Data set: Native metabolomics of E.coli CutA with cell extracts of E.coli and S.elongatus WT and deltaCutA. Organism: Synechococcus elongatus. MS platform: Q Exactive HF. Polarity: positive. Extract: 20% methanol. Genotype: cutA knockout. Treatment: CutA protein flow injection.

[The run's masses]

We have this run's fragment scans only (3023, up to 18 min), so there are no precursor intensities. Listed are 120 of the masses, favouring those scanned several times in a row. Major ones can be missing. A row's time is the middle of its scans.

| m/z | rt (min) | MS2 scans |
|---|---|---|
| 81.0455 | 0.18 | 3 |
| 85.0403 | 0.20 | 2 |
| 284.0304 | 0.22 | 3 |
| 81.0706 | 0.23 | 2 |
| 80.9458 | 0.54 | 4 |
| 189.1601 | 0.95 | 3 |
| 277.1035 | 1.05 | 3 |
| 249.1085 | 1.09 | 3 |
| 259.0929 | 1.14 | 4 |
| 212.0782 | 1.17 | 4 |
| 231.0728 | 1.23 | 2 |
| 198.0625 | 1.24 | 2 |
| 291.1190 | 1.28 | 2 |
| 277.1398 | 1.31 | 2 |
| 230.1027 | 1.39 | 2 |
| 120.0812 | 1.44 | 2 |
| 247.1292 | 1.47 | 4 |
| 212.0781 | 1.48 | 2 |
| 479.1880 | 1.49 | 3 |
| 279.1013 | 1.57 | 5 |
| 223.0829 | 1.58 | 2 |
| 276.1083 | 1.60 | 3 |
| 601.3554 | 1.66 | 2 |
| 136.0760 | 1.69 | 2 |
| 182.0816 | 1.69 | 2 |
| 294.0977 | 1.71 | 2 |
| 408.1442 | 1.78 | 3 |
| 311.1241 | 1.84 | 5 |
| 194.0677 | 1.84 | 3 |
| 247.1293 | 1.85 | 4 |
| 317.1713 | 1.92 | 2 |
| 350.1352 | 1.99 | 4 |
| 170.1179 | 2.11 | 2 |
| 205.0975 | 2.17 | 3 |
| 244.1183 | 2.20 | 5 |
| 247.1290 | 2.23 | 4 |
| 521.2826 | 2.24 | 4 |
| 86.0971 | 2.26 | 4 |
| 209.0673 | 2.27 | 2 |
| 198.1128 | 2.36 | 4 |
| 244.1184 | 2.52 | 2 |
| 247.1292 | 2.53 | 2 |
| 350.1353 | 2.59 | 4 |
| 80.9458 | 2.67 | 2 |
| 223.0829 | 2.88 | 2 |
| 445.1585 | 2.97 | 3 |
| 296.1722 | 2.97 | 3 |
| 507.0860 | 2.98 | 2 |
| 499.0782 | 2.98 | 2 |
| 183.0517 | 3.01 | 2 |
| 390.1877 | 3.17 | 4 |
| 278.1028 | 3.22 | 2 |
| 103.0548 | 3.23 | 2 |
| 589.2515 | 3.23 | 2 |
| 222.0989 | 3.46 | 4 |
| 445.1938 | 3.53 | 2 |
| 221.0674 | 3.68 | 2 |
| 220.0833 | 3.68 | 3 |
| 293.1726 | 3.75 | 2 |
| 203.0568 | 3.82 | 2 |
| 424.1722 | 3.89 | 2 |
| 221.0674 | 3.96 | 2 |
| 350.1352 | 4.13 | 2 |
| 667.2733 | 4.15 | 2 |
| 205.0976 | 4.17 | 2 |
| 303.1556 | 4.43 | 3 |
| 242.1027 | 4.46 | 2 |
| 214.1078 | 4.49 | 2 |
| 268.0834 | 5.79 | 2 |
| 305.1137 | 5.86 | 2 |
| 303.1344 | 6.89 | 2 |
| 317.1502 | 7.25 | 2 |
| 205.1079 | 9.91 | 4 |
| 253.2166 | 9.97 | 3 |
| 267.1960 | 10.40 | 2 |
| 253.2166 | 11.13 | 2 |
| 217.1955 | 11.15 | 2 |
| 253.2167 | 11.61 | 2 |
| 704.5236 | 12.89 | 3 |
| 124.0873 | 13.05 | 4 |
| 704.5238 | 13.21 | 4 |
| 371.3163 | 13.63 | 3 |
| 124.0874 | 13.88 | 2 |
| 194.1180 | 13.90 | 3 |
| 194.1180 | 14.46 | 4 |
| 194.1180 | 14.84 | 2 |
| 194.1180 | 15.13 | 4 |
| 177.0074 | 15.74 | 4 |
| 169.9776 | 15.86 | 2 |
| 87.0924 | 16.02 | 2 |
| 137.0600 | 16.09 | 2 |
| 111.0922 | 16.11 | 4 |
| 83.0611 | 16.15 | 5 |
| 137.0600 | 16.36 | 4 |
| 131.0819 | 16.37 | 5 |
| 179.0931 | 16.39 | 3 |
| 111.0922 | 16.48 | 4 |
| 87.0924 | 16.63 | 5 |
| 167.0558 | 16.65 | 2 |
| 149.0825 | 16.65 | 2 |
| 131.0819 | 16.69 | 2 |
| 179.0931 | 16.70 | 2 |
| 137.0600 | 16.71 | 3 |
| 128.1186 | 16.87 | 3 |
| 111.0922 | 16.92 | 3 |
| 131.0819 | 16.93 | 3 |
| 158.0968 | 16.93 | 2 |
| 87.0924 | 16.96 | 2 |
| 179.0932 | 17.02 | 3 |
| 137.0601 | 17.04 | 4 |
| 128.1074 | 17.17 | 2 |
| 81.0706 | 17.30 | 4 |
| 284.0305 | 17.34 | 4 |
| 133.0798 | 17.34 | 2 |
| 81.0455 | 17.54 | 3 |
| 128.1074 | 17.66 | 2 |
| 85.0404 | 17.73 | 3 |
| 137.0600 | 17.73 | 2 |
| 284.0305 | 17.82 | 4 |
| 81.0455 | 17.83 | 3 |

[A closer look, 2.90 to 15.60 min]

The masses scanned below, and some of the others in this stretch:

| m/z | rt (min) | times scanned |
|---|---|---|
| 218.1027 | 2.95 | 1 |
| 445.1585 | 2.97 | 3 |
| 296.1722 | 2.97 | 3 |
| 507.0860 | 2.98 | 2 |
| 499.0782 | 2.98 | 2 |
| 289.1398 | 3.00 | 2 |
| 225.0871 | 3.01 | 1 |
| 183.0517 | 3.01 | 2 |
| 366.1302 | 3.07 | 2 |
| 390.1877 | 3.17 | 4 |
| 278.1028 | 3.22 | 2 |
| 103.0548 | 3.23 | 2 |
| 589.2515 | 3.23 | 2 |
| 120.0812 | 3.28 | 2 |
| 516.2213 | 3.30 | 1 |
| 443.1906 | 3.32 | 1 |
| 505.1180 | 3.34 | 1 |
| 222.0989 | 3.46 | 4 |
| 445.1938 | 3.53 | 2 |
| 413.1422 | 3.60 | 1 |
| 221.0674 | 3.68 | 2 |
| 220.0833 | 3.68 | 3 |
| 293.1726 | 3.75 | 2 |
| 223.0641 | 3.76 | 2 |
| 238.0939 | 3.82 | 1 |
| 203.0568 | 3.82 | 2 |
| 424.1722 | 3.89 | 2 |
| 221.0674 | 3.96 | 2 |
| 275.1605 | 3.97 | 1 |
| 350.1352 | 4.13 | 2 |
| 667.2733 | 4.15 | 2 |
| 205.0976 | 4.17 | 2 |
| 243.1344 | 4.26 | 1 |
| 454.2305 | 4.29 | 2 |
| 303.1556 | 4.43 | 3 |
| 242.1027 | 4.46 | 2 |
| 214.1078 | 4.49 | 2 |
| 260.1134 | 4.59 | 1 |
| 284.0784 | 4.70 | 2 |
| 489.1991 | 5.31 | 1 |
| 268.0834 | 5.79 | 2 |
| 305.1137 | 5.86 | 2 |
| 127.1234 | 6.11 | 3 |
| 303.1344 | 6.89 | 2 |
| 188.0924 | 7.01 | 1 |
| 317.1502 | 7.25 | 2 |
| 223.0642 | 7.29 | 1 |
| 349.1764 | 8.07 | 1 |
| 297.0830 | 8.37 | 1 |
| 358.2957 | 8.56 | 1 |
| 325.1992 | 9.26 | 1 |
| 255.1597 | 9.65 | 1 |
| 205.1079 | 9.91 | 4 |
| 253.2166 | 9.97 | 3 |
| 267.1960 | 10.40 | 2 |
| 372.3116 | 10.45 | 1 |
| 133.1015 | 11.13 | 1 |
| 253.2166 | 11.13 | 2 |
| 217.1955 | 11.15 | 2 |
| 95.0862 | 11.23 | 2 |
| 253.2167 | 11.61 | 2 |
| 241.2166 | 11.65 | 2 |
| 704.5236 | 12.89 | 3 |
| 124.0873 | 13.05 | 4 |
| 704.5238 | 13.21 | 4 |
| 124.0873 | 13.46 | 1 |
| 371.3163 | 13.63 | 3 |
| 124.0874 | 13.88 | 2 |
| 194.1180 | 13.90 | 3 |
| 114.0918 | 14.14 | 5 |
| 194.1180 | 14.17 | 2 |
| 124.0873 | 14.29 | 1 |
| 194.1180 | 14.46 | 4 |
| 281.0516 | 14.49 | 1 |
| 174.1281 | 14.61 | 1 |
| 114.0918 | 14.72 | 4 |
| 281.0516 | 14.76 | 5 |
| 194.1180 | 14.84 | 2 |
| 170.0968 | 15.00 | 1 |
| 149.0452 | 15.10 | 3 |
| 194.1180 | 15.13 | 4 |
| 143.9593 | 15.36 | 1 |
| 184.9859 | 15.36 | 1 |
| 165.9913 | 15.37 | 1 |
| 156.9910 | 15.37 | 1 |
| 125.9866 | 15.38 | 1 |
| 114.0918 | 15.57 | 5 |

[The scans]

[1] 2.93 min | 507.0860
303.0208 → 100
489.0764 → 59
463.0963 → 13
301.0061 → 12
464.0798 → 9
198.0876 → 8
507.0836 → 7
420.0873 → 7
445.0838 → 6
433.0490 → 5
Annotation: Ranked ion formulas (unconfirmed): C19H23BrF3N4O4+, score 0.11. Mass differences fit H2O to 489.0764, CO2 to 463.0963.

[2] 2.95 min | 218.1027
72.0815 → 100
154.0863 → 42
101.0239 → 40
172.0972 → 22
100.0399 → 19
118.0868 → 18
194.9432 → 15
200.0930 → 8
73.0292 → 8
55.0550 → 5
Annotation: [M+H]+ of C9H15NO5, probably 2-(3-carboxypropanoylamino)-3-methylbutanoic acid, CC(C)C(NC(=O)CCC(=O)O)C(=O)O. Confidence 0.72. Class: Carboxylic acids and derivatives.
Peaks:
  55.0550 = C4H7+
  72.0815 = C4H10N+ valine immonium
  73.0292 = C3H5O2+
  100.0399 = C4H6NO2+
  101.0239 = C4H5O3+ from *C(=O)CCC(=O)O
  118.0868 = C5H12NO2+ from *NC(C(=O)O)C(C)C
  154.0863 = C8H12NO2+
  172.0972 = C8H14NO3+
  200.0930 = C9H14NO4+
Possible structures for C9H15NO5 [M+H]+ (probability):
  2-(3-carboxypropanoylamino)-3-methylbutanoic acid, CC(C)C(NC(=O)CCC(=O)O)C(=O)O: 72%
  not listed: 28%

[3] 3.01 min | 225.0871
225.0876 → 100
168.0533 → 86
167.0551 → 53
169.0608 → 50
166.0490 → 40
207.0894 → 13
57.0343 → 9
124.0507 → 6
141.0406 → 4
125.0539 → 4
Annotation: By mass alone: 169.0608 C7H9N2O3+.

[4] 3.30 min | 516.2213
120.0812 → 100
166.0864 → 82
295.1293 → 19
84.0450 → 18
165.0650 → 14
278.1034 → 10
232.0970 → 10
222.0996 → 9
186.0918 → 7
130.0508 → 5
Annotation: By mass alone: 120.0812 C8H10N+, 84.0450 C4H6NO+.

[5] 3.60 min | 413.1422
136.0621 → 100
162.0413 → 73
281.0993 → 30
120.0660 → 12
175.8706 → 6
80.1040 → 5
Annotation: [M+H]+ of C15H20N6O8, probably N6-Threonylcarbamoyladenosine, CC(O)C(NC(=O)Nc1ncnc2c1ncn2C1OC(CO)C(O)C1O)C(=O)O. Confidence 0.76. Class: Purine nucleosides.
Peaks:
  120.0660 = C4H10NO3+ from *NC(C(=O)O)C(C)O
  136.0621 = C5H6N5+ protonated adenine
  162.0413 = C6H4N5O+
Possible structures for C15H20N6O8 [M+H]+ (probability):
  N6-Threonylcarbamoyladenosine, CC(O)C(NC(=O)Nc1ncnc2c1ncn2C1OC(CO)C(O)C1O)C(=O)O: 76%
  not listed: 24%

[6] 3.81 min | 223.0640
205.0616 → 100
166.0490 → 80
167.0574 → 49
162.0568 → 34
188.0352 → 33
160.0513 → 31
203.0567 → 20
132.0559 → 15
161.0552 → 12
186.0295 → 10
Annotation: By mass alone: 132.0559 C7H6N3+.

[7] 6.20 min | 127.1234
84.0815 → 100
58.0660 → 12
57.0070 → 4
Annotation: Likely formula C7H14N2 ([M+H]+, ion C7H15N2+). Confidence 0.77.
Peaks:
  58.0660 = C3H8N+
  84.0815 = C5H10N+

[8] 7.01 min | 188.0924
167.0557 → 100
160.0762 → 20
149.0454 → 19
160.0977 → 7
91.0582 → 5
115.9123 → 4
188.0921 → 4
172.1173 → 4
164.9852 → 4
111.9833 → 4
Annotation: Likely siloxane background ion. Confidence 0.95.

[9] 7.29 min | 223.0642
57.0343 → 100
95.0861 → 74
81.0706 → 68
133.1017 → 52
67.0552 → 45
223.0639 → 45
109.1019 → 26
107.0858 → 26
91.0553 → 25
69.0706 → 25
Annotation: By mass alone: 107.0858 C8H11+, 95.0861 C7H11+, 81.0706 C6H9+.

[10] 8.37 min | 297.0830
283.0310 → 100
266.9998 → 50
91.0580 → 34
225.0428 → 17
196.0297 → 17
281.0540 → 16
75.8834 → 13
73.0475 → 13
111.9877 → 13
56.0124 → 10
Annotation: Reads as iron adduct ion (FeC10H25O4S+). Confidence 0.68.

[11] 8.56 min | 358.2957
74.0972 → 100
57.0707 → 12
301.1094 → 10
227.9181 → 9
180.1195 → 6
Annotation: Tentative composition C20H40NO4+. Confidence 0.90.
Peaks:
  57.0707 = C4H9+
  74.0972 = C4H12N+

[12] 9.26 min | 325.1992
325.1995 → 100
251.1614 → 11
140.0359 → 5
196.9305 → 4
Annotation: Tentative composition C16H30NaO5+.

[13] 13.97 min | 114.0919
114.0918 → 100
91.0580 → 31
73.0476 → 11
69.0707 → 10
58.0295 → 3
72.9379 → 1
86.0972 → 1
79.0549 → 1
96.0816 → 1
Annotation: Likely formula C6H11NO ([M+H]+, ion C6H12NO+).

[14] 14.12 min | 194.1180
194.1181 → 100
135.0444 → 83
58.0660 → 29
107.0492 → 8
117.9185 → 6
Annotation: [M]+ of C11H16NO2; best candidate, uncertain: (4-carboxyphenyl)methyl-trimethylazanium, C[N+](C)(C)Cc1ccc(C(=O)O)cc1. Confidence 0.58.
Peaks:
  58.0660 = C3H8N+
  107.0492 = C7H7O+
  135.0444 = C8H7O2+
  194.1181 = precursor
Possible structures for C11H16NO2 [M]+ (probability):
  (4-carboxyphenyl)methyl-trimethylazanium, C[N+](C)(C)Cc1ccc(C(=O)O)cc1: 58%
  (3-carboxyphenyl)methyl-trimethylazanium, C[N+](C)(C)Cc1cccc(C(=O)O)c1: 6%
  not listed: 36%

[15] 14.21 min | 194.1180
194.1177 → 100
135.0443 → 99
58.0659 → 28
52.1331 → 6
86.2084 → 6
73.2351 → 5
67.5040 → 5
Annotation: [M]+ of C11H16NO2; best candidate, uncertain: (4-carboxyphenyl)methyl-trimethylazanium, C[N+](C)(C)Cc1ccc(C(=O)O)cc1. Confidence 0.58.
Peaks:
  58.0659 = C3H8N+
  135.0443 = C8H7O2+
  194.1177 = precursor
Possible structures for C11H16NO2 [M]+ (probability):
  (4-carboxyphenyl)methyl-trimethylazanium, C[N+](C)(C)Cc1ccc(C(=O)O)cc1: 58%
  (3-carboxyphenyl)methyl-trimethylazanium, C[N+](C)(C)Cc1cccc(C(=O)O)c1: 6%
  not listed: 36%

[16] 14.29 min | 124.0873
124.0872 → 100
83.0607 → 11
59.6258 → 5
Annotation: Composition C6H10N3+; not identified further. This scan alone may not settle the call. Confidence 0.93.
Peaks:
  83.0607 = C4H7N2+
  124.0872 = precursor

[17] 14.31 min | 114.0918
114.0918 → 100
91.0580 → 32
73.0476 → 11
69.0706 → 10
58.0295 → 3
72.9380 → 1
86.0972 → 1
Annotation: Composition C6H12NO+; not identified further.

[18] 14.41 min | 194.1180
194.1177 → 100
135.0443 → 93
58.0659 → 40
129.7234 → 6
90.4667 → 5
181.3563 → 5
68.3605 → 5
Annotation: [M]+ of C11H16NO2; best candidate, uncertain: (4-carboxyphenyl)methyl-trimethylazanium, C[N+](C)(C)Cc1ccc(C(=O)O)cc1. Confidence 0.58.
Peaks:
  58.0659 = C3H8N+
  135.0443 = C8H7O2+
  194.1177 = precursor
Possible structures for C11H16NO2 [M]+ (probability):
  (4-carboxyphenyl)methyl-trimethylazanium, C[N+](C)(C)Cc1ccc(C(=O)O)cc1: 58%
  (3-carboxyphenyl)methyl-trimethylazanium, C[N+](C)(C)Cc1cccc(C(=O)O)c1: 6%
  not listed: 36%

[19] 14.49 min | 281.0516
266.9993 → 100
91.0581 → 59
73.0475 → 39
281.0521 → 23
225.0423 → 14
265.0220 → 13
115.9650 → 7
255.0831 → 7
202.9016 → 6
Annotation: Likely siloxane background ion. Confidence 0.95.

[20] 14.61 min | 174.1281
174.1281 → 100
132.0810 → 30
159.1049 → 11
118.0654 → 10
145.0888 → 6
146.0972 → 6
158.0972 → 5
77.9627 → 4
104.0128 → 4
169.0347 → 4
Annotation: [M+H]+ of C12H15N; probably 2,2,4-Trimethyl-1,2-dihydroquinoline, CC1=CC(C)(C)Nc2ccccc21 or a near isomer. Confidence 0.84.
Peaks:
  118.0654 = C8H8N+
  132.0810 = C9H10N+
  145.0888 = C10H11N+•
  146.0972 = C10H12N+
  158.0972 = C11H12N+
  159.1049 = C11H13N+•
  174.1281 = precursor
Possible structures for C12H15N [M+H]+ (probability):
  2,2,4-Trimethyl-1,2-dihydroquinoline, CC1=CC(C)(C)Nc2ccccc21: 44%
  not listed: 56%

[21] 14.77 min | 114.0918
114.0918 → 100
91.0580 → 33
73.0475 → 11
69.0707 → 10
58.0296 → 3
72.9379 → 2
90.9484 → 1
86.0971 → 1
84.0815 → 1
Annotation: Composition C6H12NO+; not identified further.

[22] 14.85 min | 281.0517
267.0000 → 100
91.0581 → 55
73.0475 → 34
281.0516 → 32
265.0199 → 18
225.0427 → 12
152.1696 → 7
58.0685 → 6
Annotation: Likely siloxane background ion. Confidence 0.95.

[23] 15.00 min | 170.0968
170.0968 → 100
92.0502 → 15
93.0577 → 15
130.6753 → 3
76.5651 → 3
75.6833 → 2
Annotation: Composition C12H12N+; not identified further. Confidence 1.00.
Peaks:
  92.0502 = C6H6N+
  93.0577 = C6H7N+•
  170.0968 = precursor

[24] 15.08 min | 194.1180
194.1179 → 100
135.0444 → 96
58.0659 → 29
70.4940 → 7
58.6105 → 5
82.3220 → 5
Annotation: [M]+ of C11H16NO2; best candidate, uncertain: (4-carboxyphenyl)methyl-trimethylazanium, C[N+](C)(C)Cc1ccc(C(=O)O)cc1. Confidence 0.58.
Peaks:
  58.0659 = C3H8N+
  135.0444 = C8H7O2+
  194.1179 = precursor
Possible structures for C11H16NO2 [M]+ (probability):
  (4-carboxyphenyl)methyl-trimethylazanium, C[N+](C)(C)Cc1ccc(C(=O)O)cc1: 58%
  (3-carboxyphenyl)methyl-trimethylazanium, C[N+](C)(C)Cc1cccc(C(=O)O)c1: 6%
  not listed: 36%

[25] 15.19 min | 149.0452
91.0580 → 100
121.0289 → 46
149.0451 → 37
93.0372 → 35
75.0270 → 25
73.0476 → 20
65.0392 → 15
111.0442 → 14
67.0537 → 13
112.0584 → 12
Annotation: By mass alone: 111.0442 C6H7O2+.

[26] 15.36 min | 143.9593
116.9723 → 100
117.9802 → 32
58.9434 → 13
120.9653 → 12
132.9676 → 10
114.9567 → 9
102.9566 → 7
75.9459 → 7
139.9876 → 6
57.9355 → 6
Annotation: Likely inorganic or metal-containing ion. Confidence 0.80.

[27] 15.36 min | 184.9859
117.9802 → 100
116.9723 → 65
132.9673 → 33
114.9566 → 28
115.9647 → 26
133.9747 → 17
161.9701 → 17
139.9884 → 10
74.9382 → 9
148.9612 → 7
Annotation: Likely inorganic or metal-containing ion. Confidence 0.80.

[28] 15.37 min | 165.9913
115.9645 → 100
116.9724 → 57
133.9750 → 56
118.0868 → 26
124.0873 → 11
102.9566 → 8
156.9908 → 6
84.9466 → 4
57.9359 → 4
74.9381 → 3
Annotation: Likely inorganic or metal-containing ion. Confidence 0.80.

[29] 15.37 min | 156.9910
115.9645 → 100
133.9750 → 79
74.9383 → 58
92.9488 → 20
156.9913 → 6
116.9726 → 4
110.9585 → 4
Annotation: Likely inorganic or metal-containing ion. Confidence 0.80.

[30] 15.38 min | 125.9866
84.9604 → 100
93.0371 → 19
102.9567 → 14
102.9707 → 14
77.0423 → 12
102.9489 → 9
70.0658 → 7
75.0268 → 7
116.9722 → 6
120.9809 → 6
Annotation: Likely inorganic or metal-containing ion. Confidence 0.80.

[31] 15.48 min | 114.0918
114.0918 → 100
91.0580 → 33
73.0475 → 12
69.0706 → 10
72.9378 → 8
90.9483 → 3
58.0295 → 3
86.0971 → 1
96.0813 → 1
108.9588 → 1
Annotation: Composition C6H12NO+; not identified further.

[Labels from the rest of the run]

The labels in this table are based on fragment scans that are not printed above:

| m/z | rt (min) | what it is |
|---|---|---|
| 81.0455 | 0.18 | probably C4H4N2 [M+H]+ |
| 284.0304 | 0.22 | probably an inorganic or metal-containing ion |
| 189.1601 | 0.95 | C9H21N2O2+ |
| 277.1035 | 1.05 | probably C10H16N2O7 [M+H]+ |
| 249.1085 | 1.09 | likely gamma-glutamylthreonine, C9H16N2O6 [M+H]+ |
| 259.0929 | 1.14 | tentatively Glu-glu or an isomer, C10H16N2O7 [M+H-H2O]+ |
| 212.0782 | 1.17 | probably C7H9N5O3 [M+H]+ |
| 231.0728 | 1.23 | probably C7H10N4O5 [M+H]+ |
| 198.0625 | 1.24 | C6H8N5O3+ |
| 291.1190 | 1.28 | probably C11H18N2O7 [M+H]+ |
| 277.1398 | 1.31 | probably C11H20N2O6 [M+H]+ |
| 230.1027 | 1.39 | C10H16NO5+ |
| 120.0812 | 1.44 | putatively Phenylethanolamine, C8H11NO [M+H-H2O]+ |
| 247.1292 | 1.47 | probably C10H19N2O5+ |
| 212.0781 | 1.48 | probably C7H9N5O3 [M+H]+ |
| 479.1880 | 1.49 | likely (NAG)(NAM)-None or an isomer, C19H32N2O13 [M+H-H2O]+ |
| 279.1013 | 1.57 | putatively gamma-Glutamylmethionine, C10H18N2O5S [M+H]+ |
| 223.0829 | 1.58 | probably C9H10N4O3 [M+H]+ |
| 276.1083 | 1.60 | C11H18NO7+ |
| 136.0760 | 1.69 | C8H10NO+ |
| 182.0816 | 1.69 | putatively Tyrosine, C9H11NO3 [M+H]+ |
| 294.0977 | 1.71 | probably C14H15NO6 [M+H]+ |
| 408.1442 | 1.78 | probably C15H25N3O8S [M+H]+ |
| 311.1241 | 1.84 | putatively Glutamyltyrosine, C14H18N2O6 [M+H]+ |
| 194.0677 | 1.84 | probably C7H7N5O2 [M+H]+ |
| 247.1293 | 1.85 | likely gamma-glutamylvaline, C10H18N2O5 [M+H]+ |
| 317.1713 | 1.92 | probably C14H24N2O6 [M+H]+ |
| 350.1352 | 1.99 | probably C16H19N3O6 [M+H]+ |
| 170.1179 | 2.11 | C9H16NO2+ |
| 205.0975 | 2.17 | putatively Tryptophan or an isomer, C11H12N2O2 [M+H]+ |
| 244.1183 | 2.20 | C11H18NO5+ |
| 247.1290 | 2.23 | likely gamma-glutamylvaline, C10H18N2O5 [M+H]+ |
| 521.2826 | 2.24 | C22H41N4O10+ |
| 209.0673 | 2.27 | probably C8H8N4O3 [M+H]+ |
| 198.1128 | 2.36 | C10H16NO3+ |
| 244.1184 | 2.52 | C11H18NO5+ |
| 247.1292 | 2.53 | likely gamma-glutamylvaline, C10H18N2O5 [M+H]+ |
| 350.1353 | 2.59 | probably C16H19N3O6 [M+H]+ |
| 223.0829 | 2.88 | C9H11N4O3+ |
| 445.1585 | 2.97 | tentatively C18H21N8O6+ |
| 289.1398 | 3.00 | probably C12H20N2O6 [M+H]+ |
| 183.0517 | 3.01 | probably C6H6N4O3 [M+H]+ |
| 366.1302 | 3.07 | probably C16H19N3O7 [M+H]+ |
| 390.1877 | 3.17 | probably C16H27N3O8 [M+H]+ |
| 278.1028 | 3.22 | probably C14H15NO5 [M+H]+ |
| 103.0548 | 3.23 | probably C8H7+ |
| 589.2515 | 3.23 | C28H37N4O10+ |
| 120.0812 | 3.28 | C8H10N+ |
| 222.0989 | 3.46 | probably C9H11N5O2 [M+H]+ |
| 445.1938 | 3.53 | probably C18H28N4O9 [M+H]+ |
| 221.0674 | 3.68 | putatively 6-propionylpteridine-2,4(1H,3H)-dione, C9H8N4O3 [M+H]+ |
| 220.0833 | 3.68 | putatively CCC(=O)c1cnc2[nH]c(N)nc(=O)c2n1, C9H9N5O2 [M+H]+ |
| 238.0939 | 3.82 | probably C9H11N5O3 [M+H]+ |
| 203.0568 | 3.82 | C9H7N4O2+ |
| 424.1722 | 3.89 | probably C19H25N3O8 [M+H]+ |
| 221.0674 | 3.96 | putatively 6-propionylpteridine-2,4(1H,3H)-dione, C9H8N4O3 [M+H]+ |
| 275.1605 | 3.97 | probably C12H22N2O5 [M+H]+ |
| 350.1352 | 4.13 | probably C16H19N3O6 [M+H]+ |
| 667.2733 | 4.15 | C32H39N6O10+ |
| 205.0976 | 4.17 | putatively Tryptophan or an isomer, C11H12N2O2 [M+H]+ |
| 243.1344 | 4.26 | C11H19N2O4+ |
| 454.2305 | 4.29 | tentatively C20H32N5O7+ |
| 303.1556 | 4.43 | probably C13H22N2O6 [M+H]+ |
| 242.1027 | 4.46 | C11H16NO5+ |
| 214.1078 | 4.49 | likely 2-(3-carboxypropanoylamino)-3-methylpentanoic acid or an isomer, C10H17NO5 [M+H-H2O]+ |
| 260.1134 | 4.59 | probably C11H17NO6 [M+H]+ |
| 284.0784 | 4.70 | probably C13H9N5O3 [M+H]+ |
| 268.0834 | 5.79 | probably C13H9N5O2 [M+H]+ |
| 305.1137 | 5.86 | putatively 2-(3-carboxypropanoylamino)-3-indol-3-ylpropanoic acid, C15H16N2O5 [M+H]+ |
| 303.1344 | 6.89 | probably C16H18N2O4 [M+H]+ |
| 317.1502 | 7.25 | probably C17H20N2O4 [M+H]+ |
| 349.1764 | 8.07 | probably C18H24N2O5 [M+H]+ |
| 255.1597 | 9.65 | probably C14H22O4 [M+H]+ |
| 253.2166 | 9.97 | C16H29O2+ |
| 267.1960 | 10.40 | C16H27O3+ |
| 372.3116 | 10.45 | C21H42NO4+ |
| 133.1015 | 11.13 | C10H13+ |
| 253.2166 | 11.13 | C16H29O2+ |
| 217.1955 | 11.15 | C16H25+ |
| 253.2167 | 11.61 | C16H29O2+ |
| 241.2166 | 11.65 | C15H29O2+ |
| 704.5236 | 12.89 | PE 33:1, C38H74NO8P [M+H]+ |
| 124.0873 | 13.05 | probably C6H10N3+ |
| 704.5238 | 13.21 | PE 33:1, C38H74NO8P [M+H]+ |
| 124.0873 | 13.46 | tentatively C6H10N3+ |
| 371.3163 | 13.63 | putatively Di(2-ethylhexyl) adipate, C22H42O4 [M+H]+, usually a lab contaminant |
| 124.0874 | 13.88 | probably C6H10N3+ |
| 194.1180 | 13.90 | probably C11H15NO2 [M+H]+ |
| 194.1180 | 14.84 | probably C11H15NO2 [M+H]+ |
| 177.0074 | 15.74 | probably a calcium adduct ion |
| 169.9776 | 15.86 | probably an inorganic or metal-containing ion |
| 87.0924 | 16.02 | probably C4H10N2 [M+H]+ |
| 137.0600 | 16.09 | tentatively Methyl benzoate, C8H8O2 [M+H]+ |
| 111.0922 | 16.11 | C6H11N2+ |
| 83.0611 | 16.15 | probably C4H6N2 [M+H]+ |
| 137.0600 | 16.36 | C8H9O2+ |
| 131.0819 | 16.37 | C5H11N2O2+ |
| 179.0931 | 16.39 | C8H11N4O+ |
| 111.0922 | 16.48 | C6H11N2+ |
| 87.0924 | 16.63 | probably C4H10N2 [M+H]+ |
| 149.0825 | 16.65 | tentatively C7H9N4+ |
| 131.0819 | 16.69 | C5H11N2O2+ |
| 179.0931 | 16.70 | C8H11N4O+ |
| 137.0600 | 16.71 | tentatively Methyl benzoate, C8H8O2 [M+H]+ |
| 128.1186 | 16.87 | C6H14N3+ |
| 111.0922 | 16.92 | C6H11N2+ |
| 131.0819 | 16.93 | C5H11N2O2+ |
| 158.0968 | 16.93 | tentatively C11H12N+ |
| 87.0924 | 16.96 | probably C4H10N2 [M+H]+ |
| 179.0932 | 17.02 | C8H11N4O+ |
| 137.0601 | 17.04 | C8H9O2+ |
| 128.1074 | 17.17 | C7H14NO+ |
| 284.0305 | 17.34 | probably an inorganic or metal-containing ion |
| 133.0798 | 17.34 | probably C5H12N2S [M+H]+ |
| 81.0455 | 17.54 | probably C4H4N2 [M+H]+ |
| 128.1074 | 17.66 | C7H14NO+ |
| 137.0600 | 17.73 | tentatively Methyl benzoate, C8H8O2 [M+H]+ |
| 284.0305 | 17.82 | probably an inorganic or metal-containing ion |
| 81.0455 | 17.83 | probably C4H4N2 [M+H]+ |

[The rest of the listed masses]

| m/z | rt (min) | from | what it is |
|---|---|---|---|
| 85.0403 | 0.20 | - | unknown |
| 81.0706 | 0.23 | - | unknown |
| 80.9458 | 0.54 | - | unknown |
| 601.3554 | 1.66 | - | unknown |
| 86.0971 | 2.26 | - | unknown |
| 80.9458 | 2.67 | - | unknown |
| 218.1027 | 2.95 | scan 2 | likely 2-(3-carboxypropanoylamino)-3-methylbutanoic acid, C9H15NO5 [M+H]+ |
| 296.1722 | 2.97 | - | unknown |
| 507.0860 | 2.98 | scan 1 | unknown |
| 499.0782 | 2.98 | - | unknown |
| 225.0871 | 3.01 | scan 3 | unknown |
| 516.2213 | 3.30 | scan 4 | unknown |
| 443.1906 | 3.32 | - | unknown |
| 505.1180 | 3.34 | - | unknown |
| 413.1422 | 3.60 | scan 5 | likely N6-Threonylcarbamoyladenosine, C15H20N6O8 [M+H]+ |
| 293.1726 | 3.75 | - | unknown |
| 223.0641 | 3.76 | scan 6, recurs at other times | unknown (perhaps background, or a peak's tail) |
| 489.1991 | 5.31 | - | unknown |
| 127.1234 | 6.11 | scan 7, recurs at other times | probably C7H14N2 [M+H]+ (perhaps background, or a peak's tail) |
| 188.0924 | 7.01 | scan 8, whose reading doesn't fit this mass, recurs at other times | unknown (perhaps background, or a peak's tail) |
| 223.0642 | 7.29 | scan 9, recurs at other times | unknown (perhaps background, or a peak's tail) |
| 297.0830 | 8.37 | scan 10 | probably an iron adduct ion |
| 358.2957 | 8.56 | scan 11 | tentatively C20H40NO4+ |
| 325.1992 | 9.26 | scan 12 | tentatively C16H30NaO5+ |
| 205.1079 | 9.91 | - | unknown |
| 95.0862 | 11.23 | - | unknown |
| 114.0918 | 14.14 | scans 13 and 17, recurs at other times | probably C6H11NO [M+H]+ (perhaps background, or a peak's tail) |
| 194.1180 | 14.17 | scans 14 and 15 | tentatively (4-carboxyphenyl)methyl-trimethylazanium, C11H16NO2 [M]+, usually a lab contaminant |
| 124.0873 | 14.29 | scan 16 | probably C6H10N3+ |
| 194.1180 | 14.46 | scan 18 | tentatively (4-carboxyphenyl)methyl-trimethylazanium, C11H16NO2 [M]+, usually a lab contaminant |
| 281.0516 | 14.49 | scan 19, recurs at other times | probably a siloxane background ion (perhaps background, or a peak's tail) |
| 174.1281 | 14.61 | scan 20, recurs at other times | likely 2,2,4-Trimethyl-1,2-dihydroquinoline or an isomer, C12H15N [M+H]+, usually a lab contaminant (perhaps background, or a peak's tail) |
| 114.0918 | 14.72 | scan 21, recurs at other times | probably C6H12NO+ (perhaps background, or a peak's tail) |
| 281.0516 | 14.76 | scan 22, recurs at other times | probably a siloxane background ion (perhaps background, or a peak's tail) |
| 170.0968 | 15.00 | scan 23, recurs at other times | C12H12N+ (perhaps background, or a peak's tail) |
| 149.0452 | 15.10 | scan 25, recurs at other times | unknown (perhaps background, or a peak's tail) |
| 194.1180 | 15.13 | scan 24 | tentatively (4-carboxyphenyl)methyl-trimethylazanium, C11H16NO2 [M]+, usually a lab contaminant |
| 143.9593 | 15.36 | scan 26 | probably an inorganic or metal-containing ion |
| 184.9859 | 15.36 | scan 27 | probably an inorganic or metal-containing ion |
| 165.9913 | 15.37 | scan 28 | probably an inorganic or metal-containing ion |
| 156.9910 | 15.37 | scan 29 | probably an inorganic or metal-containing ion |
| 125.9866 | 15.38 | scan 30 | probably an inorganic or metal-containing ion |
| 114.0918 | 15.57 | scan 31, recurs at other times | probably C6H12NO+ (perhaps background, or a peak's tail) |
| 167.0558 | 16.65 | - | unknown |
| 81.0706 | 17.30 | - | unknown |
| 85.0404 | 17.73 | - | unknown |